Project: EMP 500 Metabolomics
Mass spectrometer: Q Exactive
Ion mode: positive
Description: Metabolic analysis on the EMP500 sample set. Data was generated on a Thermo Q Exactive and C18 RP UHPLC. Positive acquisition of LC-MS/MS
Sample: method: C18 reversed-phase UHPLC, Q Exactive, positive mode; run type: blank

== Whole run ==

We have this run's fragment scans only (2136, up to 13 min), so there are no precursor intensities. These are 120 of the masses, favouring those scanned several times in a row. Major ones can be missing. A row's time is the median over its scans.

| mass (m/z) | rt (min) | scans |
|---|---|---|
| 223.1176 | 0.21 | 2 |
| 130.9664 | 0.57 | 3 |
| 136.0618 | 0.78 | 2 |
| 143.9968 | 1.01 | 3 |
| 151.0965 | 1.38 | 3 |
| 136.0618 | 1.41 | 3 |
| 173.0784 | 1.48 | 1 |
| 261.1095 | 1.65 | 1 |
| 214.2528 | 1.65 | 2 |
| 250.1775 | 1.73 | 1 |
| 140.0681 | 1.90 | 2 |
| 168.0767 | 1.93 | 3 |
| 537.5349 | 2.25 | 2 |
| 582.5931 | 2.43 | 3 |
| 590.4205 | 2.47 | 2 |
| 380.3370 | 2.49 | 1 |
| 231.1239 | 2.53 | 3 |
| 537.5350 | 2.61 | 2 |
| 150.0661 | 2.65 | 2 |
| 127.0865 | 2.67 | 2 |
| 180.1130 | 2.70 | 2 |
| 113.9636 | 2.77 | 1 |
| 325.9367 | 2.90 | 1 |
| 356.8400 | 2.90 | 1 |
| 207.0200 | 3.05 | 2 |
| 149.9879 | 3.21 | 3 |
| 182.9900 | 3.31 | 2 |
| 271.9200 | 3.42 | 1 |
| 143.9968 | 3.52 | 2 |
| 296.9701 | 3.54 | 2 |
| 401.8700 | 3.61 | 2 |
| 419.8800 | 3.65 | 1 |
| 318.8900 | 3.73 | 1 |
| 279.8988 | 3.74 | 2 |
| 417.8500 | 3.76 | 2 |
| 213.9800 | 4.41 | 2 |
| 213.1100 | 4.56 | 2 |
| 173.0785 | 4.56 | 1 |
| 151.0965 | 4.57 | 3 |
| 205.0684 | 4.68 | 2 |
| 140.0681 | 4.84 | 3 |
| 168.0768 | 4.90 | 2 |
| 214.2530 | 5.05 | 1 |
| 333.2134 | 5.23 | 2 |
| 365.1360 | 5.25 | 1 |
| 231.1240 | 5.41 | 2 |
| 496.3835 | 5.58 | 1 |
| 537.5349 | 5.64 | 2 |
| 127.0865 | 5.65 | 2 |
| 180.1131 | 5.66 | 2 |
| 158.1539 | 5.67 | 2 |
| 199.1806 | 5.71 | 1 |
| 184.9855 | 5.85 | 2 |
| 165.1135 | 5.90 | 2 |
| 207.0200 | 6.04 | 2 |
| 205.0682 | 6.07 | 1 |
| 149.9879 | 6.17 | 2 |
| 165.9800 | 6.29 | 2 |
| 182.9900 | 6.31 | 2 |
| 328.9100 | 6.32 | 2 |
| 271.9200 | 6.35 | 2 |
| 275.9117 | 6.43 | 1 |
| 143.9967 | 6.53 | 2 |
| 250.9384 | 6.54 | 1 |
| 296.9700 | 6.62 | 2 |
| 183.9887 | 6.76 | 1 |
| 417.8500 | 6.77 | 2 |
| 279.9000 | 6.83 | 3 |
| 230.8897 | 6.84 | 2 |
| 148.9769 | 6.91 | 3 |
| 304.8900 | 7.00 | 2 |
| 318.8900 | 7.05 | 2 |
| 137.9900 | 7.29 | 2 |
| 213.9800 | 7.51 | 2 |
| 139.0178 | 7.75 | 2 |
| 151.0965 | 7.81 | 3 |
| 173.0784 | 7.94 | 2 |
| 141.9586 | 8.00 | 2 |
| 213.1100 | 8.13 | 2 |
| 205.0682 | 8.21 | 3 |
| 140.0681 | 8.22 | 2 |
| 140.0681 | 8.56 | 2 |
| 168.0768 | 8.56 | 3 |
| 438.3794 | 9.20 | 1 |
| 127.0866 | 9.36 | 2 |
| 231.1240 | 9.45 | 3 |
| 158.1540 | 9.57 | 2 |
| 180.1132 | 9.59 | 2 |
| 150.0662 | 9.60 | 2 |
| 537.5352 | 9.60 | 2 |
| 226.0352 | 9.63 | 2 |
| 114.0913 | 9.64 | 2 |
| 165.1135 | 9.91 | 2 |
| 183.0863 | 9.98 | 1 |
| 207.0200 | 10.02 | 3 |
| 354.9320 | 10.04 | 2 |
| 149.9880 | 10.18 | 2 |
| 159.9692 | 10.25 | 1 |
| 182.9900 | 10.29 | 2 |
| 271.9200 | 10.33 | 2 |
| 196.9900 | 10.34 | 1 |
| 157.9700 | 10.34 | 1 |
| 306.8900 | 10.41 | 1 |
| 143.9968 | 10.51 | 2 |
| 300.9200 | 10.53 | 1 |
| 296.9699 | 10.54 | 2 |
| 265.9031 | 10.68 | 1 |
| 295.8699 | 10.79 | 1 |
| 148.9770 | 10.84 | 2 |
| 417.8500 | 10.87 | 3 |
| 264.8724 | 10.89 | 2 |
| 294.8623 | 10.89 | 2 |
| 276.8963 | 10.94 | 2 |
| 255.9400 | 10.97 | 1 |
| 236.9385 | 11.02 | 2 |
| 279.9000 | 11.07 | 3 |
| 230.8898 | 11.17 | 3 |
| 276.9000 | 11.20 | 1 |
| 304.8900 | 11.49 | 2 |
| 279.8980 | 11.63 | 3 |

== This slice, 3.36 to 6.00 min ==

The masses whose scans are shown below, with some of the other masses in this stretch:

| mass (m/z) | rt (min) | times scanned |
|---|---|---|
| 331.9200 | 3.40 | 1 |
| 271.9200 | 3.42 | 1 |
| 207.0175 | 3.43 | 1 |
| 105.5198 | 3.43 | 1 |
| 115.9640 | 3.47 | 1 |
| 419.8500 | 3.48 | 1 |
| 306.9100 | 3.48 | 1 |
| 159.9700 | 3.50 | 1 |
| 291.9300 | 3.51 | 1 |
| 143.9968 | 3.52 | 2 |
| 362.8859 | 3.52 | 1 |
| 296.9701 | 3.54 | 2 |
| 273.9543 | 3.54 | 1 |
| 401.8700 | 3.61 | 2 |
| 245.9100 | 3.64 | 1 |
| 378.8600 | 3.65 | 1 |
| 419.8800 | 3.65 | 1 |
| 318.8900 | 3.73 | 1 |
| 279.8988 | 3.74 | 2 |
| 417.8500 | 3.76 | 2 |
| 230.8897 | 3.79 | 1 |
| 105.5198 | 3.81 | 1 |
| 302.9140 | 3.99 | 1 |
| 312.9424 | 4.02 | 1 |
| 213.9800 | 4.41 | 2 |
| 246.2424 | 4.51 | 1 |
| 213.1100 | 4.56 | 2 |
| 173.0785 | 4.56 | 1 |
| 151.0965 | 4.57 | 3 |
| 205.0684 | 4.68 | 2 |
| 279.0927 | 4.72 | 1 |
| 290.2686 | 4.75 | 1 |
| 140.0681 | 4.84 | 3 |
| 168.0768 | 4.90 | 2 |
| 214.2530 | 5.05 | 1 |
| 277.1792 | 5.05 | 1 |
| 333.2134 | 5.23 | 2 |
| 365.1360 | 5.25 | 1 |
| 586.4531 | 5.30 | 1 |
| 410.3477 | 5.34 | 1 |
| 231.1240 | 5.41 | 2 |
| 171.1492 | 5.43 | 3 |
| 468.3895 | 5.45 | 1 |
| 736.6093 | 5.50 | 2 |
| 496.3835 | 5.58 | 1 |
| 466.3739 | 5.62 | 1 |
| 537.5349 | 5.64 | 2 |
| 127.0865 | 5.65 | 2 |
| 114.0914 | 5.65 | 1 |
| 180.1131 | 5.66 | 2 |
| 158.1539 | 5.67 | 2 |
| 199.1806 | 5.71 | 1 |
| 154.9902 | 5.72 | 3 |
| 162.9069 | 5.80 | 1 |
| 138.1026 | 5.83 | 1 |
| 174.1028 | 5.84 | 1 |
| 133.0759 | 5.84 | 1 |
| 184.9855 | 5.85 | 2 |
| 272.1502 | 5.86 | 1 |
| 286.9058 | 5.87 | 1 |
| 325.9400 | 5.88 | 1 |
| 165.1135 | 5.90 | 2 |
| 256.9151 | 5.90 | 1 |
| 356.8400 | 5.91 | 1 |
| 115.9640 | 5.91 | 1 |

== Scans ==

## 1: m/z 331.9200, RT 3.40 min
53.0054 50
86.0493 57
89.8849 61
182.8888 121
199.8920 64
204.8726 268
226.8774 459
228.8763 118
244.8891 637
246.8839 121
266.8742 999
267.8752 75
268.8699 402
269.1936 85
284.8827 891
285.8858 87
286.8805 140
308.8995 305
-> Likely inorganic or metal-containing ion. Estimated probability 0.80.

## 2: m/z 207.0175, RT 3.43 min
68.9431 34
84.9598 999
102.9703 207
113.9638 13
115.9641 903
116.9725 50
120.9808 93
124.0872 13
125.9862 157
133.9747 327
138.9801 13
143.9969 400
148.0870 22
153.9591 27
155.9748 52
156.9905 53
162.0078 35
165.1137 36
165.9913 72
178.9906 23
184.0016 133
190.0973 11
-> Likely inorganic or metal-containing ion. Estimated probability 0.80.

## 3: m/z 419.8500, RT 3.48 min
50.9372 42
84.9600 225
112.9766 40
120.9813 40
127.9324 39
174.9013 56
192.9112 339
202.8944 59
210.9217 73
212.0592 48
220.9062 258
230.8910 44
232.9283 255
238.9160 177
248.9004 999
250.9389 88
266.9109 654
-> Likely inorganic or metal-containing ion. Estimated probability 0.80.

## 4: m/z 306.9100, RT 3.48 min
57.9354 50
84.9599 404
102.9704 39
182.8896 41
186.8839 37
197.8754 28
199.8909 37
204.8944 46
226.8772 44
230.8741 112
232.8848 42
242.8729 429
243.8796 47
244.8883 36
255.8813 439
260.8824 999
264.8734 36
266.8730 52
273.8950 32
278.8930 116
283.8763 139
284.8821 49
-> Likely inorganic or metal-containing ion. Estimated probability 0.80.

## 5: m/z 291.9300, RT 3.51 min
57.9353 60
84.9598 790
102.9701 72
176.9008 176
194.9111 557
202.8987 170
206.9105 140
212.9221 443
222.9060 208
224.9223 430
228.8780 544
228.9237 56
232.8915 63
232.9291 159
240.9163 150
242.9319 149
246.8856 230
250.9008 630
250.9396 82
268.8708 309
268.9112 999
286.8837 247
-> Likely inorganic or metal-containing ion. Estimated probability 0.80.

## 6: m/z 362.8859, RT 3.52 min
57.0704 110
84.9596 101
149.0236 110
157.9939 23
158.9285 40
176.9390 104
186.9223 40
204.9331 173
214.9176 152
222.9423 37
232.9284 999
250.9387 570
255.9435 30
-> Likely inorganic or metal-containing ion. Estimated probability 0.80.

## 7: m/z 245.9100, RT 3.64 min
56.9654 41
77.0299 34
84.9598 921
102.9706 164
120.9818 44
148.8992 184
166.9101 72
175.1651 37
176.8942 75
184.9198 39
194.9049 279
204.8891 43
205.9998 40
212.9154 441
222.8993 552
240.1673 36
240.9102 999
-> Likely inorganic or metal-containing ion. Estimated probability 0.80.

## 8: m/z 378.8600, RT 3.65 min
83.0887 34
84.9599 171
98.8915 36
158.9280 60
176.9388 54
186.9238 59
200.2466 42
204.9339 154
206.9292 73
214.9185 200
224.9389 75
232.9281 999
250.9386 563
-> Likely inorganic or metal-containing ion. Estimated probability 0.80.

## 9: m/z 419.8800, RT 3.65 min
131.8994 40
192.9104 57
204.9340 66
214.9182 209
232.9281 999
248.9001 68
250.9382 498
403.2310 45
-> Likely inorganic or metal-containing ion. Estimated probability 0.80.

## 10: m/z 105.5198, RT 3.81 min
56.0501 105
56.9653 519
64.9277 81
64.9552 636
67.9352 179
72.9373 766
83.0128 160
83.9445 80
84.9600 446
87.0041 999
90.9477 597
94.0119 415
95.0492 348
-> No formula scored well. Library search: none.

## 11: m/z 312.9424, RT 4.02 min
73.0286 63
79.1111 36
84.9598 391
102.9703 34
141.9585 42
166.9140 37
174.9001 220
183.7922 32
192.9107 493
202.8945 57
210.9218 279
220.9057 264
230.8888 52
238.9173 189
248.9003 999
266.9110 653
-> Likely inorganic or metal-containing ion. Estimated probability 0.80.

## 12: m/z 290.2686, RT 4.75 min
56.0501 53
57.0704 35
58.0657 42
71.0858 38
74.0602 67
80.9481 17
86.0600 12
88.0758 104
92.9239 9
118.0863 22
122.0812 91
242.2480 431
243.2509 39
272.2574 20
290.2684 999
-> [M+H]+ of C16H35NO3; a weak lead is N,N-bis(2-hydroxyethyl)dodecan-1-amine oxide, CCCCCCCCCCCC[N+]([O-])(CCO)CCO or something close to it. Estimated probability 0.51. Likely class: Organonitrogen compounds.
Ranked candidates for C16H35NO3 [M+H]+:
0.43 N,N-bis(2-hydroxyethyl)dodecan-1-amine oxide, CCCCCCCCCCCC[N+]([O-])(CCO)CCO
0.57 other
Fragment ions:
56.0501 C3H6N+
57.0704 C4H9+
58.0657 C3H8N+
71.0858 C5H11+
74.0602 C3H8NO+
88.0758 C4H10NO+
118.0863 C5H12NO2+
122.0812 C4H12NO3+
242.2480 C15H32NO+ loss of CH4O2
290.2684 C16H36NO3+ (precursor)

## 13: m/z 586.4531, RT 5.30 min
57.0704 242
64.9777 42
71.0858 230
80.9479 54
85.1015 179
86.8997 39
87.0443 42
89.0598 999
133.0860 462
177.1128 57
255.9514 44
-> [M+NH4]+ of C29H60O10; a weak lead is CCCCCCCCCCCOCCOCCOCCOCCOCCOCCOCCOCCOCCO or something close to it. Estimated probability 0.53. Likely class: Organooxygen compounds.
Ranked candidates for C29H60O10 [M+NH4]+:
0.33 CCCCCCCCCCCOCCOCCOCCOCCOCCOCCOCCOCCOCCO
0.67 other
Fragment ions:
57.0704 C4H9+
71.0858 C5H11+
85.1015 C6H13+
87.0443 C4H7O2+
89.0598 C4H9O2+
133.0860 C6H13O3+
177.1128 C8H17O4+

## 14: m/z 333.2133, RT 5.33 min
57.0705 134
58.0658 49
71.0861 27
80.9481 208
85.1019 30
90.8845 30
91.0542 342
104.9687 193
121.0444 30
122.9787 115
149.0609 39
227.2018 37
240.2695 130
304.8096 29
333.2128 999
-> Low-mass fragments fit 91.0542 C7H7+, 71.0861 C5H11+. No formula scored well. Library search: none.

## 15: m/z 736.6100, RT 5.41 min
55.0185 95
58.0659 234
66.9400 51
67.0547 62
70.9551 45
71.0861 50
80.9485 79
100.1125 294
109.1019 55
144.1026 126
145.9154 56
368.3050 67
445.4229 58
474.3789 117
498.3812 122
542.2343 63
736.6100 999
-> Low-mass fragments fit 100.1125 C6H14N+, 71.0861 C5H11+, 67.0547 C5H7+. No formula scored well. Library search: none.

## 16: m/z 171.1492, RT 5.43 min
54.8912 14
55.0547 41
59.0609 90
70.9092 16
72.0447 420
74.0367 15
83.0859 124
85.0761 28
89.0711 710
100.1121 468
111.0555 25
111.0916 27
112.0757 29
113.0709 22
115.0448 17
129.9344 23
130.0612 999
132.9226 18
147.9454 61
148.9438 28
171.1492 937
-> Likely formula C9H18N2O ([M+H]+, ion C9H19N2O+). Estimated probability 0.92.
Fragment ions:
55.0547 C4H7+
59.0609 C2H7N2+
72.0447 C3H6NO+ loss of C6H13N
83.0859 C6H11+ loss of C3H8N2O
89.0711 C3H9N2O+ loss of C6H10
100.1121 C6H14N+ loss of C3H5NO
171.1492 C9H19N2O+ (precursor)

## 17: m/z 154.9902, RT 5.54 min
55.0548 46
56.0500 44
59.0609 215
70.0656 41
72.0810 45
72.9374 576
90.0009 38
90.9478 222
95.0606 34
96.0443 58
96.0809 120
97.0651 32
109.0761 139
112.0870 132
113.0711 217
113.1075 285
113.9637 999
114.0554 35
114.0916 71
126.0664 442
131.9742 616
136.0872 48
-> Likely iron adduct ion: FeC4H7N2O+. Estimated probability 0.93.

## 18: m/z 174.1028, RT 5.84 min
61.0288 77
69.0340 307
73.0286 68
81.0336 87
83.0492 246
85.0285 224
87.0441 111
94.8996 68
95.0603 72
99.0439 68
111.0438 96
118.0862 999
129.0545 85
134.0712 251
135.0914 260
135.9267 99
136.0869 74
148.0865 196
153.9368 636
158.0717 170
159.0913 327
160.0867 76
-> Tentative composition C10H12N3+. The call may need more than this one scan. Some main peaks are unassigned, so the spectrum may be mixed.

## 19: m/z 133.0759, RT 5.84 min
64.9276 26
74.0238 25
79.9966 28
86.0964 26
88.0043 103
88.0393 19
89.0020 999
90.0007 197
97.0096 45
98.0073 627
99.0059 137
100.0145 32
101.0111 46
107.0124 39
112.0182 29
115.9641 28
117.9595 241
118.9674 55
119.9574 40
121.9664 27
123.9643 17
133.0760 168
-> Tentative composition C8H9N2+. Another ion of the same compound would help confirm this. Some main peaks are unassigned, so the spectrum may be mixed.

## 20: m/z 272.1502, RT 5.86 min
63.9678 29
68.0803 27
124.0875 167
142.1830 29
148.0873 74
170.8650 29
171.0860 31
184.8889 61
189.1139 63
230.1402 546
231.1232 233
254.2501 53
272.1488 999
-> Losses from the precursor: C2H2O to 230.1402. Low-mass fragments fit 148.0873 C8H10N3+, 124.0875 C6H10N3+. No formula scored well. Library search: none.

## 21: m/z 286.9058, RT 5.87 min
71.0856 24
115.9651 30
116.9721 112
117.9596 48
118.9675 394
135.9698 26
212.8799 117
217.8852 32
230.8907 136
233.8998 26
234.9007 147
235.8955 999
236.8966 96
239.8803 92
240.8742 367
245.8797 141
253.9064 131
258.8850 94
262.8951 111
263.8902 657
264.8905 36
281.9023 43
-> Likely inorganic or metal-containing ion. Estimated probability 0.80.

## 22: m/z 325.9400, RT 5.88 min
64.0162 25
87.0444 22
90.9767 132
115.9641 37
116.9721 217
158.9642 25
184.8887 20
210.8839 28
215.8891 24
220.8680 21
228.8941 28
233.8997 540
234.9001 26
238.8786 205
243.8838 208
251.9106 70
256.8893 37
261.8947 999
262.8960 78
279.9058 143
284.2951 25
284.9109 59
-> Likely inorganic or metal-containing ion. Estimated probability 0.80.

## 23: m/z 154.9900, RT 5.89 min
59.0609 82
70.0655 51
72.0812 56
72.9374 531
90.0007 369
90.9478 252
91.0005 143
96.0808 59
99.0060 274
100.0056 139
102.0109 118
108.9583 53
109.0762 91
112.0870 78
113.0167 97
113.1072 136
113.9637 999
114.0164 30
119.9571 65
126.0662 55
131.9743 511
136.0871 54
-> Likely iron adduct ion: FeC4H7N2O+. Estimated probability 0.93.

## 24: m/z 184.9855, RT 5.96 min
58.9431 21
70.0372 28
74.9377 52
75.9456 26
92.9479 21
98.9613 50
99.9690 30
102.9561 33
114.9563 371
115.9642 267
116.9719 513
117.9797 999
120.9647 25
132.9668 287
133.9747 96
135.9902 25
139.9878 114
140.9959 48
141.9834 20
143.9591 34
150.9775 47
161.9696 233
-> Likely inorganic or metal-containing ion. Estimated probability 0.80.

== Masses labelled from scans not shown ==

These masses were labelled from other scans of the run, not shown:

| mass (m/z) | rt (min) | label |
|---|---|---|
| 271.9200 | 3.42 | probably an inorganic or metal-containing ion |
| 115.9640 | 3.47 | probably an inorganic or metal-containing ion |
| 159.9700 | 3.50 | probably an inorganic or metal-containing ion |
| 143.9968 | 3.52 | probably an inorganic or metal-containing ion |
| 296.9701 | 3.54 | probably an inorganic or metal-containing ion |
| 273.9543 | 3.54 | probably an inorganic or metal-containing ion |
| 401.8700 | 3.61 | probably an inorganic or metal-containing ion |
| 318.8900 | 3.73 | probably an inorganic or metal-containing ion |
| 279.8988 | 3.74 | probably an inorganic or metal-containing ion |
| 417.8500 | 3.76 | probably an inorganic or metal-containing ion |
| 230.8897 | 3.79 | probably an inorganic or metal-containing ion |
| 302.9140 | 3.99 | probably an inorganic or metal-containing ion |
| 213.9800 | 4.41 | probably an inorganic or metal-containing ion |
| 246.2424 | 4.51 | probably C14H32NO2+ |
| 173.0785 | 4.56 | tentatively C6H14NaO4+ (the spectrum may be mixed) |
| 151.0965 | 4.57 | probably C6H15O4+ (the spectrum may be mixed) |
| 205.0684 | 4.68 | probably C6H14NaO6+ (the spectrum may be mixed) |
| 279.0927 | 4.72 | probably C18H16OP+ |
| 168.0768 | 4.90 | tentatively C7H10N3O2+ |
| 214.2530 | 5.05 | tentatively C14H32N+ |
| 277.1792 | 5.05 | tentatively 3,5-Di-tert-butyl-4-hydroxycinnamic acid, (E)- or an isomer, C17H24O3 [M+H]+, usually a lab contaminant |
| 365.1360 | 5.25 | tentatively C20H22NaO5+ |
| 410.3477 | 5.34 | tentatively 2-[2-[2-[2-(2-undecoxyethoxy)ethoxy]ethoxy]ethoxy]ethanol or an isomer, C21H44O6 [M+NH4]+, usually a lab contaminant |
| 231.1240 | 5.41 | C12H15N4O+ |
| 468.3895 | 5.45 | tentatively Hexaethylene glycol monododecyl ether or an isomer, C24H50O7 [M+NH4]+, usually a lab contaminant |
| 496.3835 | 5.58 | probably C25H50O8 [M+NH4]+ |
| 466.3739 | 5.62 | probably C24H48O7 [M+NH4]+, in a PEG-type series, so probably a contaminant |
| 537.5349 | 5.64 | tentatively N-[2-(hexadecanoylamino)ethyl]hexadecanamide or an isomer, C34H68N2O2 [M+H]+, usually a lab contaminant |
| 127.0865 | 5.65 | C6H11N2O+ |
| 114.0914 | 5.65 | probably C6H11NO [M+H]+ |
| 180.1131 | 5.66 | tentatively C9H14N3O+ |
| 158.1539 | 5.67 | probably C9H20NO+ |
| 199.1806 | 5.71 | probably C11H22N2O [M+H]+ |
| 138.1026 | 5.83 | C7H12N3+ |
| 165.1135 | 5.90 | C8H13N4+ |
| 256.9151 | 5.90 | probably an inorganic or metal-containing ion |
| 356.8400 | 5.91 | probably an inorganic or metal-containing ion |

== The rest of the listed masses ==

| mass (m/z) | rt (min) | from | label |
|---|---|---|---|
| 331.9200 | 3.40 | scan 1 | probably an inorganic or metal-containing ion |
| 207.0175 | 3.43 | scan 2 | probably an inorganic or metal-containing ion |
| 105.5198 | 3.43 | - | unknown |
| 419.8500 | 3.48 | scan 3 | probably an inorganic or metal-containing ion |
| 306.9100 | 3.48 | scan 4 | probably an inorganic or metal-containing ion |
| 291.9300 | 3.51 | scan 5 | probably an inorganic or metal-containing ion |
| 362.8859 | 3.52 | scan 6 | probably an inorganic or metal-containing ion |
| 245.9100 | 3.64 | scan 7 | probably an inorganic or metal-containing ion |
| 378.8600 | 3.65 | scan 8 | probably an inorganic or metal-containing ion |
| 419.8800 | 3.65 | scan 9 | probably an inorganic or metal-containing ion |
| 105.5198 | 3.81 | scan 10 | unknown |
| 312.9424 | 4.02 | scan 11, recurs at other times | probably an inorganic or metal-containing ion (perhaps background, or a peak's tail) |
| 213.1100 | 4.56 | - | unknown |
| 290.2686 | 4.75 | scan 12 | tentatively N,N-bis(2-hydroxyethyl)dodecan-1-amine oxide or an isomer, C16H35NO3 [M+H]+, usually a lab contaminant |
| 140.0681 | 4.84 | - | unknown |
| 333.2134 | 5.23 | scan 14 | unknown |
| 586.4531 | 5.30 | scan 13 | tentatively CCCCCCCCCCCOCCOCCOCCOCCOCCOCCOCCOCCOCCO or an isomer, C29H60O10 [M+NH4]+, usually a lab contaminant |
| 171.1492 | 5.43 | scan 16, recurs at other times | probably C9H18N2O [M+H]+ (perhaps background, or a peak's tail) |
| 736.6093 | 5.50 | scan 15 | unknown |
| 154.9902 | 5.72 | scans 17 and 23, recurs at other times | probably an iron adduct ion (perhaps background, or a peak's tail) |
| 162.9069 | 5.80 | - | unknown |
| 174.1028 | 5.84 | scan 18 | tentatively C10H12N3+ (the spectrum may be mixed) |
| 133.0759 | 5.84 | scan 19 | tentatively C8H9N2+ (the spectrum may be mixed) |
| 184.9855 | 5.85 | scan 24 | probably an inorganic or metal-containing ion |
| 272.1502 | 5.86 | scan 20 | unknown |
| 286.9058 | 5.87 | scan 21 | probably an inorganic or metal-containing ion |
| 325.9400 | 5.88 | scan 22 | probably an inorganic or metal-containing ion |
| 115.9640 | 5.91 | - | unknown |